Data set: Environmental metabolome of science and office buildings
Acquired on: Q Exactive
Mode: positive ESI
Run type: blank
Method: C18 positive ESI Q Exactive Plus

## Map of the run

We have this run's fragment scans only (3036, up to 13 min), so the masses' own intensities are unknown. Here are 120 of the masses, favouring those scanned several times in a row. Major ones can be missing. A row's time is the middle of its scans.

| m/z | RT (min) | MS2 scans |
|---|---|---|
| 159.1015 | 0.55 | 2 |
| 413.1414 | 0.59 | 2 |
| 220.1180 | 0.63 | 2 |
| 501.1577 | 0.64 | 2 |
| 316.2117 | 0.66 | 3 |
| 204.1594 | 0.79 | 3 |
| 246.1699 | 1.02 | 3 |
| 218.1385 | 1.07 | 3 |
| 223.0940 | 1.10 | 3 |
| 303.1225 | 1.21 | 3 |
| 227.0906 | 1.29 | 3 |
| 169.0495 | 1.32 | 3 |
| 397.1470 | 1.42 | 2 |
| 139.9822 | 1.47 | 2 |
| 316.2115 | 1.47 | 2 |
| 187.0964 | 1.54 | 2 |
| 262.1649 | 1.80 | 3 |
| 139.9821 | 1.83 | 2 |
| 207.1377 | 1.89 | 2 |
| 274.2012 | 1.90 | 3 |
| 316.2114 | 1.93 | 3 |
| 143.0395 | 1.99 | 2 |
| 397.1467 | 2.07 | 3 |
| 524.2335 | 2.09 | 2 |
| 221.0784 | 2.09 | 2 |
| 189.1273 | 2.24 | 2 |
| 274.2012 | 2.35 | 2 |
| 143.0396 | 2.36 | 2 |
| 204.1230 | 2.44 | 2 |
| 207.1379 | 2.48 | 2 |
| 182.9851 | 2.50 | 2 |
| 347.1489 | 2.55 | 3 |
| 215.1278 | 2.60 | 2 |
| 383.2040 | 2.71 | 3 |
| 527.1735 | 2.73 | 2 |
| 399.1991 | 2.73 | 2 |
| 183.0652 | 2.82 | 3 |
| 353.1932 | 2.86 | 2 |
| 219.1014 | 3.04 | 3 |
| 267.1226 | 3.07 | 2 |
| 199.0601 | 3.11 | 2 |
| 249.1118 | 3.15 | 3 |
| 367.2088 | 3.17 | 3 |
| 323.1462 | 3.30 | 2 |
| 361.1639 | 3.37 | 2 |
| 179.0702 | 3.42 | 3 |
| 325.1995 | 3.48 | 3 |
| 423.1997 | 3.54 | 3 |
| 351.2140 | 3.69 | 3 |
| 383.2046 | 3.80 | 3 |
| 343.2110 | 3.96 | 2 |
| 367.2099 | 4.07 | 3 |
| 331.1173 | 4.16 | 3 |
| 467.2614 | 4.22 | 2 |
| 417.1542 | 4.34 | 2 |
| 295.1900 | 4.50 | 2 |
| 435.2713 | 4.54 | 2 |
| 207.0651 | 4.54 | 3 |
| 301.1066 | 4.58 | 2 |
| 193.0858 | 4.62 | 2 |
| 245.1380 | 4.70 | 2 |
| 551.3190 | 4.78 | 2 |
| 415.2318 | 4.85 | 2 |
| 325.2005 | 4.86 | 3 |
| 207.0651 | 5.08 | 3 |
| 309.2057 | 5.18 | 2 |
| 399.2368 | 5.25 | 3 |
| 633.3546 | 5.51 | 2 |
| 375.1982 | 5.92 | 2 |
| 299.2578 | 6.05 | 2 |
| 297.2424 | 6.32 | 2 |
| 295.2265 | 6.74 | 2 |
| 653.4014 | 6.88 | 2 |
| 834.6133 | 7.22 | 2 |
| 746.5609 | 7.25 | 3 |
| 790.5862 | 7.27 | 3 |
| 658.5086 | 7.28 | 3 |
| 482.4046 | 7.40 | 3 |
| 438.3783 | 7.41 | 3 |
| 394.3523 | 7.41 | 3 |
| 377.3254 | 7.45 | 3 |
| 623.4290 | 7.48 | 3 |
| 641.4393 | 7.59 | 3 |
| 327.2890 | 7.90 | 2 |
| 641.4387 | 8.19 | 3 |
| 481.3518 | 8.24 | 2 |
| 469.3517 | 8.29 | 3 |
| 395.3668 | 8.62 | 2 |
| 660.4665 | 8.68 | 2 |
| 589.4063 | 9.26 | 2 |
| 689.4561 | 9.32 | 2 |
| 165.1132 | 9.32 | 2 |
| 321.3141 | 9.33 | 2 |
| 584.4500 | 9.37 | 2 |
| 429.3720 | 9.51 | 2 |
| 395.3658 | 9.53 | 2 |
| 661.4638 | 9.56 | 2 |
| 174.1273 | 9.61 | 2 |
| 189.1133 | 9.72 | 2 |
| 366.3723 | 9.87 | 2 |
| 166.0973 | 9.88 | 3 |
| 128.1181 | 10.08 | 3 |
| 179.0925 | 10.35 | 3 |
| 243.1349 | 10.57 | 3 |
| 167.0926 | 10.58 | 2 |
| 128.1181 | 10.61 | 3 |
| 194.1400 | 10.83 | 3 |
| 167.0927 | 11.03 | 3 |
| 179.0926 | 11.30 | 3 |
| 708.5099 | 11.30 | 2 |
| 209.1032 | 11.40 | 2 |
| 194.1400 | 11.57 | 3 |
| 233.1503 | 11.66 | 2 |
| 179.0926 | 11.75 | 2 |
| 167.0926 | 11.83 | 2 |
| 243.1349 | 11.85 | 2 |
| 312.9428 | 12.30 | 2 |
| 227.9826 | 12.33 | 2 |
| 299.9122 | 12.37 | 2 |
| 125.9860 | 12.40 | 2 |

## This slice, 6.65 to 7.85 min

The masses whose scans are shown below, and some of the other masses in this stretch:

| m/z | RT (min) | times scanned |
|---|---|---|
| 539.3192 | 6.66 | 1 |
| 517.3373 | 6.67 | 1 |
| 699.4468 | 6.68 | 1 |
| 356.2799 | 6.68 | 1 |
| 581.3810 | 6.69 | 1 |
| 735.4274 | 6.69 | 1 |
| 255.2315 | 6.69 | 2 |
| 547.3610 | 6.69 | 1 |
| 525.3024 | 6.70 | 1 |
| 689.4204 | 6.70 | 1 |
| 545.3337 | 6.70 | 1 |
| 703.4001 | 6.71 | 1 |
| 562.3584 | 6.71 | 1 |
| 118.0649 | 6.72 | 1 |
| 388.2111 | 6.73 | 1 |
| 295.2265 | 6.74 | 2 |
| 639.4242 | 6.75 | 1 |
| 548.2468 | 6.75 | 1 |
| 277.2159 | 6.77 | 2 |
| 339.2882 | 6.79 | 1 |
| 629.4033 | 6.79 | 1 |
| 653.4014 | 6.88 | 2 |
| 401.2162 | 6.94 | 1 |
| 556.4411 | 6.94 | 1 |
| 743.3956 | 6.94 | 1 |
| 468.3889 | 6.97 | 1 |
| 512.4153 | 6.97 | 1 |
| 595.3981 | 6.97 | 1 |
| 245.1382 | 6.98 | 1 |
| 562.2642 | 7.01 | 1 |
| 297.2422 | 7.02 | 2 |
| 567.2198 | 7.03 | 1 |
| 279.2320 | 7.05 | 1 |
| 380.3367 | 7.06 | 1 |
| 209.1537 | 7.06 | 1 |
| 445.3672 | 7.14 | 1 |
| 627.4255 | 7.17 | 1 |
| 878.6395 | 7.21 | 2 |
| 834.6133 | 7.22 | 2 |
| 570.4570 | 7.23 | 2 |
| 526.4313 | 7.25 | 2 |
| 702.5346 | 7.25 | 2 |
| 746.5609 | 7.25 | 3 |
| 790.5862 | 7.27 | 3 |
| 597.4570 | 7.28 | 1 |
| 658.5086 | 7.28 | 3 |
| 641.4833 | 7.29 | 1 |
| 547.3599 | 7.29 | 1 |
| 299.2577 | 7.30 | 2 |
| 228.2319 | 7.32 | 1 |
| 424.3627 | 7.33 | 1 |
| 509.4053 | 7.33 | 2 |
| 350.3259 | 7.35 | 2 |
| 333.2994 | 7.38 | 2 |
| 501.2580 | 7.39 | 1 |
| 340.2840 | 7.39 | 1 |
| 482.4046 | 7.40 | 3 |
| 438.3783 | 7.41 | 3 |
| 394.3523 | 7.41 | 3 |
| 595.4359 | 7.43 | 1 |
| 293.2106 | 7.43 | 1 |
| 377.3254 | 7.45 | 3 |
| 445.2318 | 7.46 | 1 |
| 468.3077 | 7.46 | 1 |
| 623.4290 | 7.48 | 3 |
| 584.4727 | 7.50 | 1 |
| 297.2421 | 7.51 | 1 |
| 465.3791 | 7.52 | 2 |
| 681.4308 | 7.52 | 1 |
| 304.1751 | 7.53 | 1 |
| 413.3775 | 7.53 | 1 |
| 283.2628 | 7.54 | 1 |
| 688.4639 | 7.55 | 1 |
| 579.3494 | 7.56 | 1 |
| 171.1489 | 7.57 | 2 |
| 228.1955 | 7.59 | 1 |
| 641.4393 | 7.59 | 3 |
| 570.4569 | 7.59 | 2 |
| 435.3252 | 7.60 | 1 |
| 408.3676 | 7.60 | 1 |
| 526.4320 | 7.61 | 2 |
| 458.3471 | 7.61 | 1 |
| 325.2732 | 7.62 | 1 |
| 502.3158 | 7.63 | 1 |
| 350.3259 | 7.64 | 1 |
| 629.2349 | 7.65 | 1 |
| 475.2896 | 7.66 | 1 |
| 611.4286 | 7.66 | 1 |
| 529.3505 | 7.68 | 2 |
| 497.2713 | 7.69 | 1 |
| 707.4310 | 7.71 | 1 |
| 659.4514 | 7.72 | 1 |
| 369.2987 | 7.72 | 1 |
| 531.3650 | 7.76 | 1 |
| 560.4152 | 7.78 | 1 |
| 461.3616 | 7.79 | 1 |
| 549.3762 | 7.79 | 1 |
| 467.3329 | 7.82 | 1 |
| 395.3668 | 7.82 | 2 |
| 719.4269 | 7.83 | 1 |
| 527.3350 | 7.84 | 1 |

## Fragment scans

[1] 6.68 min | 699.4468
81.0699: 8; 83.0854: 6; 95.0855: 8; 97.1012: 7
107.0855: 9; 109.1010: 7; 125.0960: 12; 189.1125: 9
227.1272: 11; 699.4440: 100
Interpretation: Formula candidates: C41H63O9+, score 0.83. The first would be C41H62O9 as [M+H]+. Under C41H63O9+: peaks explained: 227.1272 C12H19O4+, 189.1125 C9H17O4+, 109.1010 C8H13+, 107.0855 C8H11+, 97.1012 C7H13+, 95.0855 C7H11+, 83.0854 C6H11+, 81.0699 C6H9+.

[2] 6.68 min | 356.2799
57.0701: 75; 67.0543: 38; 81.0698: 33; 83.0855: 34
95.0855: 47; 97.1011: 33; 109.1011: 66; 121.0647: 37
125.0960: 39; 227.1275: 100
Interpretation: Likely formula C20H34O4 ([M+NH4]+, ion C20H38NO4+). Estimated probability 0.81.
Peak assignments: 57.0701 = C4H9+; 67.0543 = C5H7+; 81.0698 = C6H9+; 83.0855 = C6H11+; 95.0855 = C7H11+; 97.1011 = C7H13+; 109.1011 = C8H13+; 121.0647 = C8H9O+; 227.1275 = C12H19O4+

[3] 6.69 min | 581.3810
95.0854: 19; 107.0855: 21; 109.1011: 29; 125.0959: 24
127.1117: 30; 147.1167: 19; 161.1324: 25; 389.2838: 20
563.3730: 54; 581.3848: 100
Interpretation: Fragments with one fitting formula: 161.1324 C12H17+, 147.1167 C11H15+, 127.1117 C8H15O+, 109.1011 C8H13+, 107.0855 C8H11+, 95.0854 C7H11+. Formula candidates: C28H57N2O8S+, score 0.19. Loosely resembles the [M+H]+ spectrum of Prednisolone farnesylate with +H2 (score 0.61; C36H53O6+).

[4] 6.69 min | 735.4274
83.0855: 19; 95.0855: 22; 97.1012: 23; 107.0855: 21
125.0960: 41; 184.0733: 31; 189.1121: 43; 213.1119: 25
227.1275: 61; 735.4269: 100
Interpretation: Fragments with one fitting formula: 107.0855 C8H11+, 97.1012 C7H13+, 95.0855 C7H11+, 83.0855 C6H11+. Formula candidates: C38H64NaO12+, score 0.20.

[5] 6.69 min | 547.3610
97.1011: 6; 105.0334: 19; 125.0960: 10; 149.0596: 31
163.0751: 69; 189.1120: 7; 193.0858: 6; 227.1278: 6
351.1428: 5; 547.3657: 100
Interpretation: Fragments with one fitting formula: 97.1011 C7H13+. Formula candidates: C32H51O7+, score 0.32.

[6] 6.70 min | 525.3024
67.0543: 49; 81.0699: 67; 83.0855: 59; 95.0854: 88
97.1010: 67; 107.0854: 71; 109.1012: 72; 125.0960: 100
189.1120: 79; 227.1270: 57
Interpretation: Formula candidates: C32H45O4S+, score 0.66; C26H46NaO9+, score 0.10. Under C32H45O4S+: fragments: 227.1270 C12H19O4+, 189.1120 C9H17O4+, 109.1012 C8H13+, 107.0854 C8H11+, 97.1010 C7H13+, 95.0854 C7H11+, 83.0855 C6H11+, 81.0699 C6H9+, 67.0543 C5H7+.

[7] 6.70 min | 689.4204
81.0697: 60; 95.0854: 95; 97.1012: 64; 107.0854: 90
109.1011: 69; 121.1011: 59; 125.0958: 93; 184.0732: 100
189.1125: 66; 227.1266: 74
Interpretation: Fragments with one fitting formula: 109.1011 C8H13+, 107.0854 C8H11+, 97.1012 C7H13+, 95.0854 C7H11+, 81.0697 C6H9+. Formula candidates: C46H57O5+, score 0.25.

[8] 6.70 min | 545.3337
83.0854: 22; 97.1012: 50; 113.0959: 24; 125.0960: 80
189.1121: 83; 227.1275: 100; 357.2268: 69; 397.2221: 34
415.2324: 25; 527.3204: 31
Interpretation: Tentative composition C28H49O10+.
Peak assignments: 83.0854 = C6H11+; 97.1012 = C7H13+; 113.0959 = C7H13O+; 189.1121 = C9H17O4+; 227.1275 = C12H19O4+; 357.2268 = C19H33O6+; 397.2221 = C21H33O7+; 415.2324 = C21H35O8+; 527.3204 = C28H47O9+

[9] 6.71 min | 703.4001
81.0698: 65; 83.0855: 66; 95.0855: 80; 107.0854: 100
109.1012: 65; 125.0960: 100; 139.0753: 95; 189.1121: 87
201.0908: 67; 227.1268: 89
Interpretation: Fragments with one fitting formula: 139.0753 C8H11O2+, 109.1012 C8H13+, 107.0854 C8H11+, 95.0855 C7H11+, 83.0855 C6H11+, 81.0698 C6H9+. Formula candidates: C37H60NaO11+, score 0.12.

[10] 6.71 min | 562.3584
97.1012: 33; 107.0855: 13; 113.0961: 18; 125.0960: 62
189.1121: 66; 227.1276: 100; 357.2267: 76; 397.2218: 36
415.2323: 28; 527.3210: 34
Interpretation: Tentative composition C28H52NO10+.
Peak assignments: 97.1012 = C7H13+; 107.0855 = C8H11+; 113.0961 = C7H13O+; 189.1121 = C9H17O4+; 227.1276 = C12H19O4+; 357.2267 = C19H33O6+; 415.2323 = C21H35O8+; 527.3210 = C28H47O9+

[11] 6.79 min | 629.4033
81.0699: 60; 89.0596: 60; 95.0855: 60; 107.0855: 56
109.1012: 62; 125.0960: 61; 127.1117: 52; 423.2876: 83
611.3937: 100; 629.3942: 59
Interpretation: Precursor loses H2O to 611.3937. Formula candidates: C37H57O8+, score 0.89; C31H58N4O7P+, score 0.08. The first would be C37H56O8 as [M+H]+. Under C37H57O8+: peaks explained: 611.3937 C37H55O7+, 423.2876 C28H39O3+, 127.1117 C8H15O+, 109.1012 C8H13+, 107.0855 C8H11+, 95.0855 C7H11+, 81.0699 C6H9+.

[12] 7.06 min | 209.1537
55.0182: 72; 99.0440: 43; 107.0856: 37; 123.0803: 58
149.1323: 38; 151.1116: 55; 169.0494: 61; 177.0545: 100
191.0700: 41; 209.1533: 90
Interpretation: Likely formula C13H20O2 ([M+H]+, ion C13H21O2+). Estimated probability 0.86.
Peak assignments: 55.0182 = C3H3O+; 99.0440 = C5H7O2+; 107.0856 = C8H11+; 149.1323 = C11H17+; 151.1116 = C10H15O+; 209.1533 = C13H21O2+ precursor

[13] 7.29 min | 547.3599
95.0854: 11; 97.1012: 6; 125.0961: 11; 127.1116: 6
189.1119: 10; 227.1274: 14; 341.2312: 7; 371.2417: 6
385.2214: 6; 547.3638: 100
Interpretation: Fragments with one fitting formula: 127.1116 C8H15O+, 97.1012 C7H13+, 95.0854 C7H11+. Formula candidates: C30H52NaO7+, score 0.28.

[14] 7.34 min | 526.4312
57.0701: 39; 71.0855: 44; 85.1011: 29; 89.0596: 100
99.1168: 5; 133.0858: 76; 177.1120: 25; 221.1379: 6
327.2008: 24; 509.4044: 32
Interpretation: [M+NH4]+ of C27H56O8; a weak lead is CCCCCCCCCCCCCOCCOCCOCCOCCOCCOCCOCCO or something close to it. Estimated probability 0.68.
Peak assignments: 57.0701 = C4H9+; 71.0855 = C5H11+; 85.1011 = C6H13+; 99.1168 = C7H15+; 327.2008 = C14H31O8+; 509.4044 = C27H57O8+

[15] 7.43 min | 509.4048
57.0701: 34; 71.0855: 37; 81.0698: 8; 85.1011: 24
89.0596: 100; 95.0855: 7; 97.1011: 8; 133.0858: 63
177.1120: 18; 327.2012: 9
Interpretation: Likely formula C27H56O8 ([M+H]+, ion C27H57O8+). Estimated probability 0.97.
Peak assignments: 57.0701 = C4H9+; 71.0855 = C5H11+; 81.0698 = C6H9+; 85.1011 = C6H13+; 95.0855 = C7H11+; 97.1011 = C7H13+; 327.2012 = C14H31O8+

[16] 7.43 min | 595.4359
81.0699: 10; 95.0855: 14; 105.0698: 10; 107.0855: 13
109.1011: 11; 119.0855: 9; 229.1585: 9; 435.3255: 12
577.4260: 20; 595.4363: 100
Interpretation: Formula only (level 4): ion C38H59O5+; adduct uncertain.
Peak assignments: 81.0699 = C6H9+; 95.0855 = C7H11+; 105.0698 = C8H9+; 107.0855 = C8H11+; 109.1011 = C8H13+; 119.0855 = C9H11+; 229.1585 = C16H21O+; 435.3255 = C30H43O2+; 577.4260 = C38H57O4+; 595.4363 = C38H59O5+ precursor

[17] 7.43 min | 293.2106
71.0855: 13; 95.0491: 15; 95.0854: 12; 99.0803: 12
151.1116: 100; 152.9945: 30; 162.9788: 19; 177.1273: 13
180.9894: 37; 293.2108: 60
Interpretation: Ion formula C18H29O3+; adduct and structure open. Estimated probability 1.00.
Peak assignments: 71.0855 = C5H11+; 95.0491 = C6H7O+; 95.0854 = C7H11+; 99.0803 = C6H11O+; 151.1116 = C10H15O+; 177.1273 = C12H17O+; 293.2108 = C18H29O3+ precursor

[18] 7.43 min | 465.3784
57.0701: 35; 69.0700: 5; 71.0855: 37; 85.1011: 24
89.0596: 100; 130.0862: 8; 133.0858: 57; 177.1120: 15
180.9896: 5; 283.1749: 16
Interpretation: Likely formula C25H52O7 ([M+H]+, ion C25H53O7+). Estimated probability 0.96. Likely class: Organooxygen compounds.
Peak assignments: 57.0701 = C4H9+; 69.0700 = C5H9+; 71.0855 = C5H11+; 85.1011 = C6H13+; 283.1749 = C12H27O7+

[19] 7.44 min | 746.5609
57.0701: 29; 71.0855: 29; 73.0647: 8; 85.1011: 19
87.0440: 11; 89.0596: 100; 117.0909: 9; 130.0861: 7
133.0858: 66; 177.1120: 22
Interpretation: Likely formula C37H76O13 ([M+NH4]+, ion C37H80NO13+). Estimated probability 0.96.
Peak assignments: 57.0701 = C4H9+; 71.0855 = C5H11+; 73.0647 = C4H9O+; 85.1011 = C6H13+; 87.0440 = C4H7O2+; 89.0596 = C4H9O2+; 117.0909 = C6H13O2+; 133.0858 = C6H13O3+; 177.1120 = C8H17O4+

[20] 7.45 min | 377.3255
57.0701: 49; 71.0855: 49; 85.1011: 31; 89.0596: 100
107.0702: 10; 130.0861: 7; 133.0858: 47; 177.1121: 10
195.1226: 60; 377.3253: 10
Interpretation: [M+H]+ of C21H44O5; a weak lead is 2-[2-[2-(2-tridecoxyethoxy)ethoxy]ethoxy]ethanol, CCCCCCCCCCCCCOCCOCCOCCOCCO or something close to it. Estimated probability 0.58. Likely class: Organooxygen compounds.
Peak assignments: 57.0701 = C4H9+; 71.0855 = C5H11+; 85.1011 = C6H13+; 107.0702 = C4H11O3+; 195.1226 = C8H19O5+; 377.3253 = C21H45O5+ precursor

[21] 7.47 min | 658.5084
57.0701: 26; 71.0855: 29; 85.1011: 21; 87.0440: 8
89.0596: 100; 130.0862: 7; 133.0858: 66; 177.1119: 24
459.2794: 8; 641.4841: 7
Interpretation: Ion formula C33H72NO11+; adduct and structure open. Estimated probability 1.00.
Peak assignments: 57.0701 = C4H9+; 71.0855 = C5H11+; 85.1011 = C6H13+; 87.0440 = C4H7O2+; 89.0596 = C4H9O2+; 133.0858 = C6H13O3+; 177.1119 = C8H17O4+; 459.2794 = C20H43O11+; 641.4841 = C33H69O11+

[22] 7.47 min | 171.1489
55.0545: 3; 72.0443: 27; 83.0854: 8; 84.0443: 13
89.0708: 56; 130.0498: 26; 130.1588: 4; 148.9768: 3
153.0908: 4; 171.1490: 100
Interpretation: Likely formula C9H18N2O ([M+H]+, ion C9H19N2O+). Estimated probability 0.92.
Candidates for C9H18N2O [M+H]+, with the chance of each: 0.14 3-Cyclohexyl-1,1-dimethylurea, CN(C)C(=O)NC1CCCCC1; 0.86 not listed
Peak assignments: 55.0545 = C4H7+; 72.0443 = C3H6NO+; 83.0854 = C6H11+; 84.0443 = C4H6NO+; 89.0708 = C3H9N2O+; 171.1490 = C9H19N2O+ precursor

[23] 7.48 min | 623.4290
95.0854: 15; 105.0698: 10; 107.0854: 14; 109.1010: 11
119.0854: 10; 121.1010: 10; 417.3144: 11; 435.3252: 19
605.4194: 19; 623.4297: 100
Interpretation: Ion formula C39H59O6+; adduct and structure open. Estimated probability 0.96.
Peak assignments: 95.0854 = C7H11+; 105.0698 = C8H9+; 107.0854 = C8H11+; 109.1010 = C8H13+; 119.0854 = C9H11+; 417.3144 = C30H41O+; 435.3252 = C30H43O2+; 605.4194 = C39H57O5+; 623.4297 = C39H59O6+ precursor

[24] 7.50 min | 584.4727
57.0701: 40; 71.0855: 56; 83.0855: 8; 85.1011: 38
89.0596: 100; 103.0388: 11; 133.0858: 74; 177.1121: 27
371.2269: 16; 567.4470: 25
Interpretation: Ion formula C30H66NO9+; adduct and structure open. Estimated probability 1.00.
Peak assignments: 57.0701 = C4H9+; 71.0855 = C5H11+; 83.0855 = C6H11+; 85.1011 = C6H13+; 89.0596 = C4H9O2+; 103.0388 = C4H7O3+; 133.0858 = C6H13O3+; 177.1121 = C8H17O4+; 371.2269 = C16H35O9+; 567.4470 = C30H63O9+

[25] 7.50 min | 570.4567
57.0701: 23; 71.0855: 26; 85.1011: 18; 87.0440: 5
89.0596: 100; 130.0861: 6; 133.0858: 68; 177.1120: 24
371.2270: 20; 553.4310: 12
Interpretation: Ion formula C29H64NO9+; adduct and structure open. Estimated probability 1.00.
Peak assignments: 57.0701 = C4H9+; 71.0855 = C5H11+; 85.1011 = C6H13+; 87.0440 = C4H7O2+; 89.0596 = C4H9O2+; 133.0858 = C6H13O3+; 177.1120 = C8H17O4+; 371.2270 = C16H35O9+; 553.4310 = C29H61O9+

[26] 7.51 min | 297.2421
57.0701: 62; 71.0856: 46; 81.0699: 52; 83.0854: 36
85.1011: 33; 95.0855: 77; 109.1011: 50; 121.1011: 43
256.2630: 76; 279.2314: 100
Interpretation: Ion formula C18H33O3+; adduct and structure open. Estimated probability 1.00.
Peak assignments: 57.0701 = C4H9+; 71.0856 = C5H11+; 81.0699 = C6H9+; 83.0854 = C6H11+; 85.1011 = C6H13+; 95.0855 = C7H11+; 109.1011 = C8H13+; 279.2314 = C18H31O2+

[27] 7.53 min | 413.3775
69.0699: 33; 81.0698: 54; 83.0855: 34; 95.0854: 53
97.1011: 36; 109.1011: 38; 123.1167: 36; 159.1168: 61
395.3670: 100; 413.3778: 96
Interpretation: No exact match. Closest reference: 7alpha-Hydroxycholesterol, CC(C)CCCC(C)C1CCC2C3C(O)C=C4CC(O)CCC4(C)C3CCC12C ([M+H-H2O]+ 385.3465), shifted by +28.0313 (+C2H4). (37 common, 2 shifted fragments) That gives C29H49O+. The formula is firmer than the structure.
Peak assignments: 69.0699 = C5H9+; 81.0698 = C6H9+; 83.0855 = C6H11+; 95.0854 = C7H11+; 97.1011 = C7H13+; 109.1011 = C8H13+; 123.1167 = C9H15+; 159.1168 = C12H15+; 395.3670 = C29H47+; 413.3778 = C29H49O+ precursor

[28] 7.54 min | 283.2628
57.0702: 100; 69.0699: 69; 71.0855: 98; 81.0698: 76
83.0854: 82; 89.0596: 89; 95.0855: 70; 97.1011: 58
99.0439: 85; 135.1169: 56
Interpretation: Ion formula C18H35O2+; adduct and structure open. Possibly formed in the source. Estimated probability 0.95.
Peak assignments: 57.0702 = C4H9+; 69.0699 = C5H9+; 71.0855 = C5H11+; 81.0698 = C6H9+; 83.0854 = C6H11+; 95.0855 = C7H11+; 97.1011 = C7H13+; 99.0439 = C5H7O2+; 135.1169 = C10H15+

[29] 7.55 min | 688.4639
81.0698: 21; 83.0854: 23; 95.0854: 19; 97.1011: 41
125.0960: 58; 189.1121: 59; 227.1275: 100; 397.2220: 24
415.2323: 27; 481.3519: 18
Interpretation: Fragments with one fitting formula: 97.1011 C7H13+, 95.0854 C7H11+, 83.0854 C6H11+, 81.0698 C6H9+. Formula candidates: C36H66NO11+, score 0.33.

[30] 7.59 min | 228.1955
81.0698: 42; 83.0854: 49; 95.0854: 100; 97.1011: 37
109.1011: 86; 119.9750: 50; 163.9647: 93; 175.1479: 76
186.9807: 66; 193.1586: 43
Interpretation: Ion formula C13H26NO2+; adduct and structure open. Estimated probability 0.99.
Peak assignments: 81.0698 = C6H9+; 83.0854 = C6H11+; 95.0854 = C7H11+; 97.1011 = C7H13+; 109.1011 = C8H13+; 175.1479 = C13H19+; 193.1586 = C13H21O+

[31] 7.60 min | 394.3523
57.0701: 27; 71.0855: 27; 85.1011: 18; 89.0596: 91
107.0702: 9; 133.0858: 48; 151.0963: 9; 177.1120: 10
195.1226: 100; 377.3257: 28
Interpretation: Comes out with scan 20, and the two masses fit one molecule, C21H44O5, as [M+H]+ there and [M+NH4]+ here. That would make the ion C21H48NO5+.
Peak assignments: 57.0701 = C4H9+; 71.0855 = C5H11+; 85.1011 = C6H13+; 107.0702 = C4H11O3+; 151.0963 = C6H15O4+; 195.1226 = C8H19O5+; 377.3257 = C21H45O5+

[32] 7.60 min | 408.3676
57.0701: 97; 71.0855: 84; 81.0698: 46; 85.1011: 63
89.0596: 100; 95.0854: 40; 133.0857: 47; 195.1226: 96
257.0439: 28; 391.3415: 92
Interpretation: Likely formula C22H46O5 ([M+NH4]+, ion C22H50NO5+). Estimated probability 0.96.
Candidates for C22H46O5 [M+NH4]+, with the chance of each: 0.43 2-[2-[2-(2-tetradecoxyethoxy)ethoxy]ethoxy]ethanol, CCCCCCCCCCCCCCOCCOCCOCCOCCO; 0.57 not listed
Peak assignments: 57.0701 = C4H9+; 71.0855 = C5H11+; 81.0698 = C6H9+; 85.1011 = C6H13+; 95.0854 = C7H11+; 195.1226 = C8H19O5+; 391.3415 = C22H47O5+

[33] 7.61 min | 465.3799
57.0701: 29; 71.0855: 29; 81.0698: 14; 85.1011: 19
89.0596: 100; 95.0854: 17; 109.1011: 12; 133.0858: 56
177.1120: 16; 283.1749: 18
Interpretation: Likely formula C25H52O7 ([M+H]+, ion C25H53O7+). Estimated probability 0.91.
Peak assignments: 57.0701 = C4H9+; 71.0855 = C5H11+; 81.0698 = C6H9+; 85.1011 = C6H13+; 95.0854 = C7H11+; 109.1011 = C8H13+; 283.1749 = C12H27O7+

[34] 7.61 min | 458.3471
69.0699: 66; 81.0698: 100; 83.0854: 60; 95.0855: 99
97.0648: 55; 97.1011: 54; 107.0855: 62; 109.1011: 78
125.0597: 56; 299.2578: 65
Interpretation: Likely formula C25H44O6 ([M+NH4]+, ion C25H48NO6+). Estimated probability 0.78.
Peak assignments: 69.0699 = C5H9+; 81.0698 = C6H9+; 83.0854 = C6H11+; 95.0855 = C7H11+; 97.0648 = C6H9O+; 97.1011 = C7H13+; 107.0855 = C8H11+; 109.1011 = C8H13+; 125.0597 = C7H9O2+; 299.2578 = C18H35O3+

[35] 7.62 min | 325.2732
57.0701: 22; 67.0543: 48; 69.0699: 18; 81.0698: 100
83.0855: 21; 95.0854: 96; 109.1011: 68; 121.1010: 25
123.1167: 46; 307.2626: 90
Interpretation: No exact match. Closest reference: FA 16:1 ([M+H-H2O]+ 237.2213), shifted by +88.0524 (+C4H8O2). 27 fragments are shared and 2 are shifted. That gives C20H37O3+. Treat the relationship as a lead only.
Peak assignments: 57.0701 = C4H9+; 67.0543 = C5H7+; 69.0699 = C5H9+; 81.0698 = C6H9+; 83.0855 = C6H11+; 95.0854 = C7H11+; 109.1011 = C8H13+; 123.1167 = C9H15+; 307.2626 = C20H35O2+

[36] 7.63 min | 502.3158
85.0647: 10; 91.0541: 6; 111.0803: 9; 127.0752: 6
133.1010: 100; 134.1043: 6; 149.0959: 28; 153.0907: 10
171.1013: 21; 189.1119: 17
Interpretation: C29H40O6, [M+NH4]+: CCCc1ccc(C2OC(C(O)CO)C3OC(c4ccc(CCC)cc4)OC(CCC)C3O2)cc1 or an isomer (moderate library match).
Peak assignments: 85.0647 = C5H9O+; 91.0541 = C7H7+; 133.1010 = C10H13+; 149.0959 = C10H13O+; 153.0907 = C9H13O2+; 171.1013 = C9H15O3+; 189.1119 = C9H17O4+

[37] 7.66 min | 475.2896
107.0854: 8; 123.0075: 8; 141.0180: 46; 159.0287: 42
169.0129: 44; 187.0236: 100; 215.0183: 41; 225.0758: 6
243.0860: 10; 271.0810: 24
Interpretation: Likely formula C24H42O9 ([M+H]+, ion C24H43O9+). Estimated probability 0.95.
Peak assignments: 107.0854 = C8H11+; 141.0180 = C6H5O4+; 159.0287 = C6H7O5+; 169.0129 = C7H5O5+; 187.0236 = C7H7O6+; 215.0183 = C8H7O7+; 225.0758 = C11H13O5+; 243.0860 = C11H15O6+

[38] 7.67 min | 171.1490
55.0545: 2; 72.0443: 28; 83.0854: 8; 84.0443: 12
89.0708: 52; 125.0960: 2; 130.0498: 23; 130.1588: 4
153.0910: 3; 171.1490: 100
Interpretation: Likely formula C9H18N2O ([M+H]+, ion C9H19N2O+). Estimated probability 0.92.
Candidates for C9H18N2O [M+H]+, with the chance of each: 0.14 3-Cyclohexyl-1,1-dimethylurea, CN(C)C(=O)NC1CCCCC1; 0.86 not listed
Peak assignments: 55.0545 = C4H7+; 72.0443 = C3H6NO+; 83.0854 = C6H11+; 84.0443 = C4H6NO+; 89.0708 = C3H9N2O+; 171.1490 = C9H19N2O+ precursor

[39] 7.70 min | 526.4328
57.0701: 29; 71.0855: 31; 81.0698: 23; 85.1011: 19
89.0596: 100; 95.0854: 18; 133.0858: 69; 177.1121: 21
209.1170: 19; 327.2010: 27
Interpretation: Likely formula C27H56O8 ([M+NH4]+, ion C27H60NO8+). Estimated probability 0.93.
Peak assignments: 57.0701 = C4H9+; 71.0855 = C5H11+; 81.0698 = C6H9+; 85.1011 = C6H13+; 95.0854 = C7H11+; 209.1170 = C12H17O3+; 327.2010 = C14H31O8+

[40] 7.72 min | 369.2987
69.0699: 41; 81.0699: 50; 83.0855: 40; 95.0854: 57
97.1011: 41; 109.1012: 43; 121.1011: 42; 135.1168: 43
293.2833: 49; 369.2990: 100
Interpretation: Tentative composition C22H41O4+. Estimated probability 0.88.
Peak assignments: 69.0699 = C5H9+; 81.0699 = C6H9+; 83.0855 = C6H11+; 95.0854 = C7H11+; 97.1011 = C7H13+; 109.1012 = C8H13+; 135.1168 = C10H15+; 293.2833 = C20H37O+; 369.2990 = C22H41O4+ precursor

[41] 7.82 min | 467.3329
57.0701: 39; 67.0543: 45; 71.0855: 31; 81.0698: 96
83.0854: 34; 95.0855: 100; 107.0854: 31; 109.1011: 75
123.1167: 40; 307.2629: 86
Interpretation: Fragments with one fitting formula: 123.1167 C9H15+, 109.1011 C8H13+, 107.0854 C8H11+, 95.0855 C7H11+, 83.0854 C6H11+, 81.0698 C6H9+, 71.0855 C5H11+, 67.0543 C5H7+, 57.0701 C4H9+.

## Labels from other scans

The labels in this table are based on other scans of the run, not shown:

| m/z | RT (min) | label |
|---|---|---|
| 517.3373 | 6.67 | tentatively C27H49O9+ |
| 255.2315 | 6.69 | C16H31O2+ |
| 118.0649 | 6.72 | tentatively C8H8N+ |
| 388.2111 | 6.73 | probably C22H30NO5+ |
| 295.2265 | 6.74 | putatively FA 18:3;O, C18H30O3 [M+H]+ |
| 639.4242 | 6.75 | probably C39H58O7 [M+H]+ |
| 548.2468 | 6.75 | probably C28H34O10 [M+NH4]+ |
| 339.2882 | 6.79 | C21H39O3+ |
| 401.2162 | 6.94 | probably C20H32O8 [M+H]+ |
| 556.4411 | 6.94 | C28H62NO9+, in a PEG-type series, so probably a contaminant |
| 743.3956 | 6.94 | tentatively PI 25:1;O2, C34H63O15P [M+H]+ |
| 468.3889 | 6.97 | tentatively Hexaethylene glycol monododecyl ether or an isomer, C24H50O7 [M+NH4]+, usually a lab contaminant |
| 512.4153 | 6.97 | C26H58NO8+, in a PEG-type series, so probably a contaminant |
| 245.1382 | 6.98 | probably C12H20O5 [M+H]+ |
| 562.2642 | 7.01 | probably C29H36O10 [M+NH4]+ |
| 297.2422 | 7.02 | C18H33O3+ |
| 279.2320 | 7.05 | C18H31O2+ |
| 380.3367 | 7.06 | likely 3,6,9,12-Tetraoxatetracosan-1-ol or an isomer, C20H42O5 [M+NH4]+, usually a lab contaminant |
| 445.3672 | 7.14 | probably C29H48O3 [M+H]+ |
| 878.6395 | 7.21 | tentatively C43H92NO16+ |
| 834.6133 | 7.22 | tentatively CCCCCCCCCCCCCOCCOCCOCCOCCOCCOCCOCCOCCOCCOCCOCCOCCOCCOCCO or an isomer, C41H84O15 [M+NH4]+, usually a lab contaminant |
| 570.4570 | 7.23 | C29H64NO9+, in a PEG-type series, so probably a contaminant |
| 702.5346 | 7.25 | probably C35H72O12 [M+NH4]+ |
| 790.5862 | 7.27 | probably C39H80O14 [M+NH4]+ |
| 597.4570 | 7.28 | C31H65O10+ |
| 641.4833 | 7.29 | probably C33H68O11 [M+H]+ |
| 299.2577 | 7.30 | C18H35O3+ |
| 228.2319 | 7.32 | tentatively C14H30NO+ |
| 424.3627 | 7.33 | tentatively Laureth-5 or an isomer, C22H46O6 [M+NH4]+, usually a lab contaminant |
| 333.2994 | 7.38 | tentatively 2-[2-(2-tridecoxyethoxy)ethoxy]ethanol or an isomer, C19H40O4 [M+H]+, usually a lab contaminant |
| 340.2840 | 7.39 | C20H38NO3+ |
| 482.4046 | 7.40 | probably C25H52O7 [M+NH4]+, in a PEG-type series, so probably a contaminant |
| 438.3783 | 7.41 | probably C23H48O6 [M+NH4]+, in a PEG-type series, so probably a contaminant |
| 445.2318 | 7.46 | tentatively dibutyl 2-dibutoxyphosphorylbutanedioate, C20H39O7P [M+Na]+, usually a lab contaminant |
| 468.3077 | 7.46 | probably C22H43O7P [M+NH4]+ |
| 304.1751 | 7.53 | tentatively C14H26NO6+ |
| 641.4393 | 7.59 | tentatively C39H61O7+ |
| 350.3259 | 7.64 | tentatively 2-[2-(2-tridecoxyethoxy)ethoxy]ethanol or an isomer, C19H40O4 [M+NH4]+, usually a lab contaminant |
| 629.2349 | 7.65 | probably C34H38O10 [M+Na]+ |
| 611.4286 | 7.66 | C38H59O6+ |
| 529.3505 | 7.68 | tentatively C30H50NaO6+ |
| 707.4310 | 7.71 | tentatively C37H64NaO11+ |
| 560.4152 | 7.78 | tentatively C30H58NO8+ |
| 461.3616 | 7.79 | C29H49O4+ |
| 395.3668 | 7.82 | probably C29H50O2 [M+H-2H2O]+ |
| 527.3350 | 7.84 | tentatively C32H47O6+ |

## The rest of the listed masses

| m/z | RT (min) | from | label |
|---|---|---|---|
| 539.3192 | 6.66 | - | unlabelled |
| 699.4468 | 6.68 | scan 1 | unlabelled |
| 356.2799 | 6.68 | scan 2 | probably C20H34O4 [M+NH4]+ |
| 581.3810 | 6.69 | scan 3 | unlabelled |
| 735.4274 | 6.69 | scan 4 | unlabelled |
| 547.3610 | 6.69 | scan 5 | unlabelled |
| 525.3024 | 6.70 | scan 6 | unlabelled |
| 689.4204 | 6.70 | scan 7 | unlabelled |
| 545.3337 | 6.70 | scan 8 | tentatively C28H49O10+ |
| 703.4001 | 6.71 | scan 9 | unlabelled |
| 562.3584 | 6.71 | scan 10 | tentatively C28H52NO10+ |
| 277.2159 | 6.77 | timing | probably [M+H-H2O]+ of the molecule that gives 295.2265 (putatively FA 18:3;O) |
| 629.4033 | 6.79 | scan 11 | unlabelled |
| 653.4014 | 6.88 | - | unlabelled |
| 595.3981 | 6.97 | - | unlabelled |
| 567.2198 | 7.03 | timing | probably [M+Na]+ of the molecule that gives 562.2642 (C29H36O10) |
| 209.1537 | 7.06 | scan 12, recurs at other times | probably C13H20O2 [M+H]+ (perhaps background, or a peak's tail) |
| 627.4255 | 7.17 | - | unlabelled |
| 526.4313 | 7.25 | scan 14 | tentatively CCCCCCCCCCCCCOCCOCCOCCOCCOCCOCCOCCO or an isomer, C27H56O8 [M+NH4]+, usually a lab contaminant |
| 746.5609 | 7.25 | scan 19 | probably C37H76O13 [M+NH4]+ |
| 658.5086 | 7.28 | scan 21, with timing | probably [M+NH4]+ of the molecule that gives 641.4833 (C33H68O11) |
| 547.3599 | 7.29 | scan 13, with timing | probably [M+K]+ of the molecule that gives 526.4313 (tentatively CCCCCCCCCCCCCOCCOCCOCCOCCOCCOCCOCCO or an isomer), usually a lab contaminant |
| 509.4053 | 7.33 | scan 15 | probably C27H56O8 [M+H]+, in a PEG-type series, so probably a contaminant |
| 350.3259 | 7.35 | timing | probably [M+NH4]+ of the molecule that gives 333.2994 (tentatively 2-[2-(2-tridecoxyethoxy)ethoxy]ethanol or an isomer), usually a lab contaminant |
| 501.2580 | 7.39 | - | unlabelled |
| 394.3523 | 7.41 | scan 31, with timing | probably [M+NH4]+ of the molecule that gives 377.3254 (C21H44O5), usually a lab contaminant |
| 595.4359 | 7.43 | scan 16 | C38H59O5+ |
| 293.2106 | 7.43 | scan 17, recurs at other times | C18H29O3+ (perhaps background, or a peak's tail) |
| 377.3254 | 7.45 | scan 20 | tentatively 2-[2-[2-(2-tridecoxyethoxy)ethoxy]ethoxy]ethanol or an isomer, C21H44O5 [M+H]+, usually a lab contaminant |
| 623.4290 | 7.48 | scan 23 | C39H59O6+ |
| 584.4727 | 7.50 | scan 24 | C30H66NO9+ |
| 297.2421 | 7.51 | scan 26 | C18H33O3+ |
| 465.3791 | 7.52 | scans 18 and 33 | probably C25H52O7 [M+H]+, in a PEG-type series, so probably a contaminant |
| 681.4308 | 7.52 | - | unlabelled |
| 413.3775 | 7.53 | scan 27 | C29H49O+ |
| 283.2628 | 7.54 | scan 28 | C18H35O2+ |
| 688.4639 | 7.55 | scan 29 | unlabelled |
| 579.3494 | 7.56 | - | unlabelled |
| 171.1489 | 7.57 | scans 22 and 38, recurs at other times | probably C9H18N2O [M+H]+ (perhaps background, or a peak's tail) |
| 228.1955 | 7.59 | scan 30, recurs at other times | C13H26NO2+ (perhaps background, or a peak's tail) |
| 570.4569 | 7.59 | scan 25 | C29H64NO9+, in a PEG-type series, so probably a contaminant |
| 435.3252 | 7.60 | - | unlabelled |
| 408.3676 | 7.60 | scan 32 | probably C22H46O5 [M+NH4]+ |
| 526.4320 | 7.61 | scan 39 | probably C27H56O8 [M+NH4]+, in a PEG-type series, so probably a contaminant |
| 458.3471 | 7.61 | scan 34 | probably C25H44O6 [M+NH4]+ |
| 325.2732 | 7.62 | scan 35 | C20H37O3+ |
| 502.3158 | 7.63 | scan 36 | tentatively CCCc1ccc(C2OC(C(O)CO)C3OC(c4ccc(CCC)cc4)OC(CCC)C3O2)cc1 or an isomer, C29H40O6 [M+NH4]+ |
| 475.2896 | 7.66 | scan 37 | probably C24H42O9 [M+H]+ |
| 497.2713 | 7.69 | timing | probably [M+Na]+ of the molecule that gives 475.2896 (C24H42O9) |
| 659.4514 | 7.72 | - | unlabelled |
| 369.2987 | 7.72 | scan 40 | tentatively C22H41O4+ |
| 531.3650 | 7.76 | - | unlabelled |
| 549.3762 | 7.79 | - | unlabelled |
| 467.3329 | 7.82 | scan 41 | unlabelled |
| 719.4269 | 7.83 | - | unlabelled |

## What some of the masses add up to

- At 6.74 min, 2 masses probably come from one molecule, putatively FA 18:3;O (C18H30O3): 295.2265 [M+H]+ and 277.2159 [M+H-H2O]+.
- At 7.01 min, 2 masses probably come from one molecule, C29H36O10: 562.2642 [M+NH4]+ and 567.2198 [M+Na]+.
- At 7.25 min, 2 masses probably come from one molecule, tentatively CCCCCCCCCCCCCOCCOCCOCCOCCOCCOCCOCCO or an isomer (C27H56O8), usually a lab contaminant: 526.4313 [M+NH4]+ and 547.3599 [M+K]+.
- At 7.29 min, 2 masses probably come from one molecule, C33H68O11: 641.4833 [M+H]+ and 658.5086 [M+NH4]+.
- At 7.38 min, 2 masses probably come from one molecule, tentatively 2-[2-(2-tridecoxyethoxy)ethoxy]ethanol or an isomer (C19H40O4), usually a lab contaminant: 333.2994 [M+H]+ and 350.3259 [M+NH4]+.
- At 7.45 min, 2 masses probably come from one molecule, tentatively 2-[2-[2-(2-tridecoxyethoxy)ethoxy]ethoxy]ethanol or an isomer (C21H44O5), usually a lab contaminant: 377.3254 [M+H]+ and 394.3523 [M+NH4]+.
- At 7.66 min, 2 masses probably come from one molecule, C24H42O9: 475.2896 [M+H]+ and 497.2713 [M+Na]+.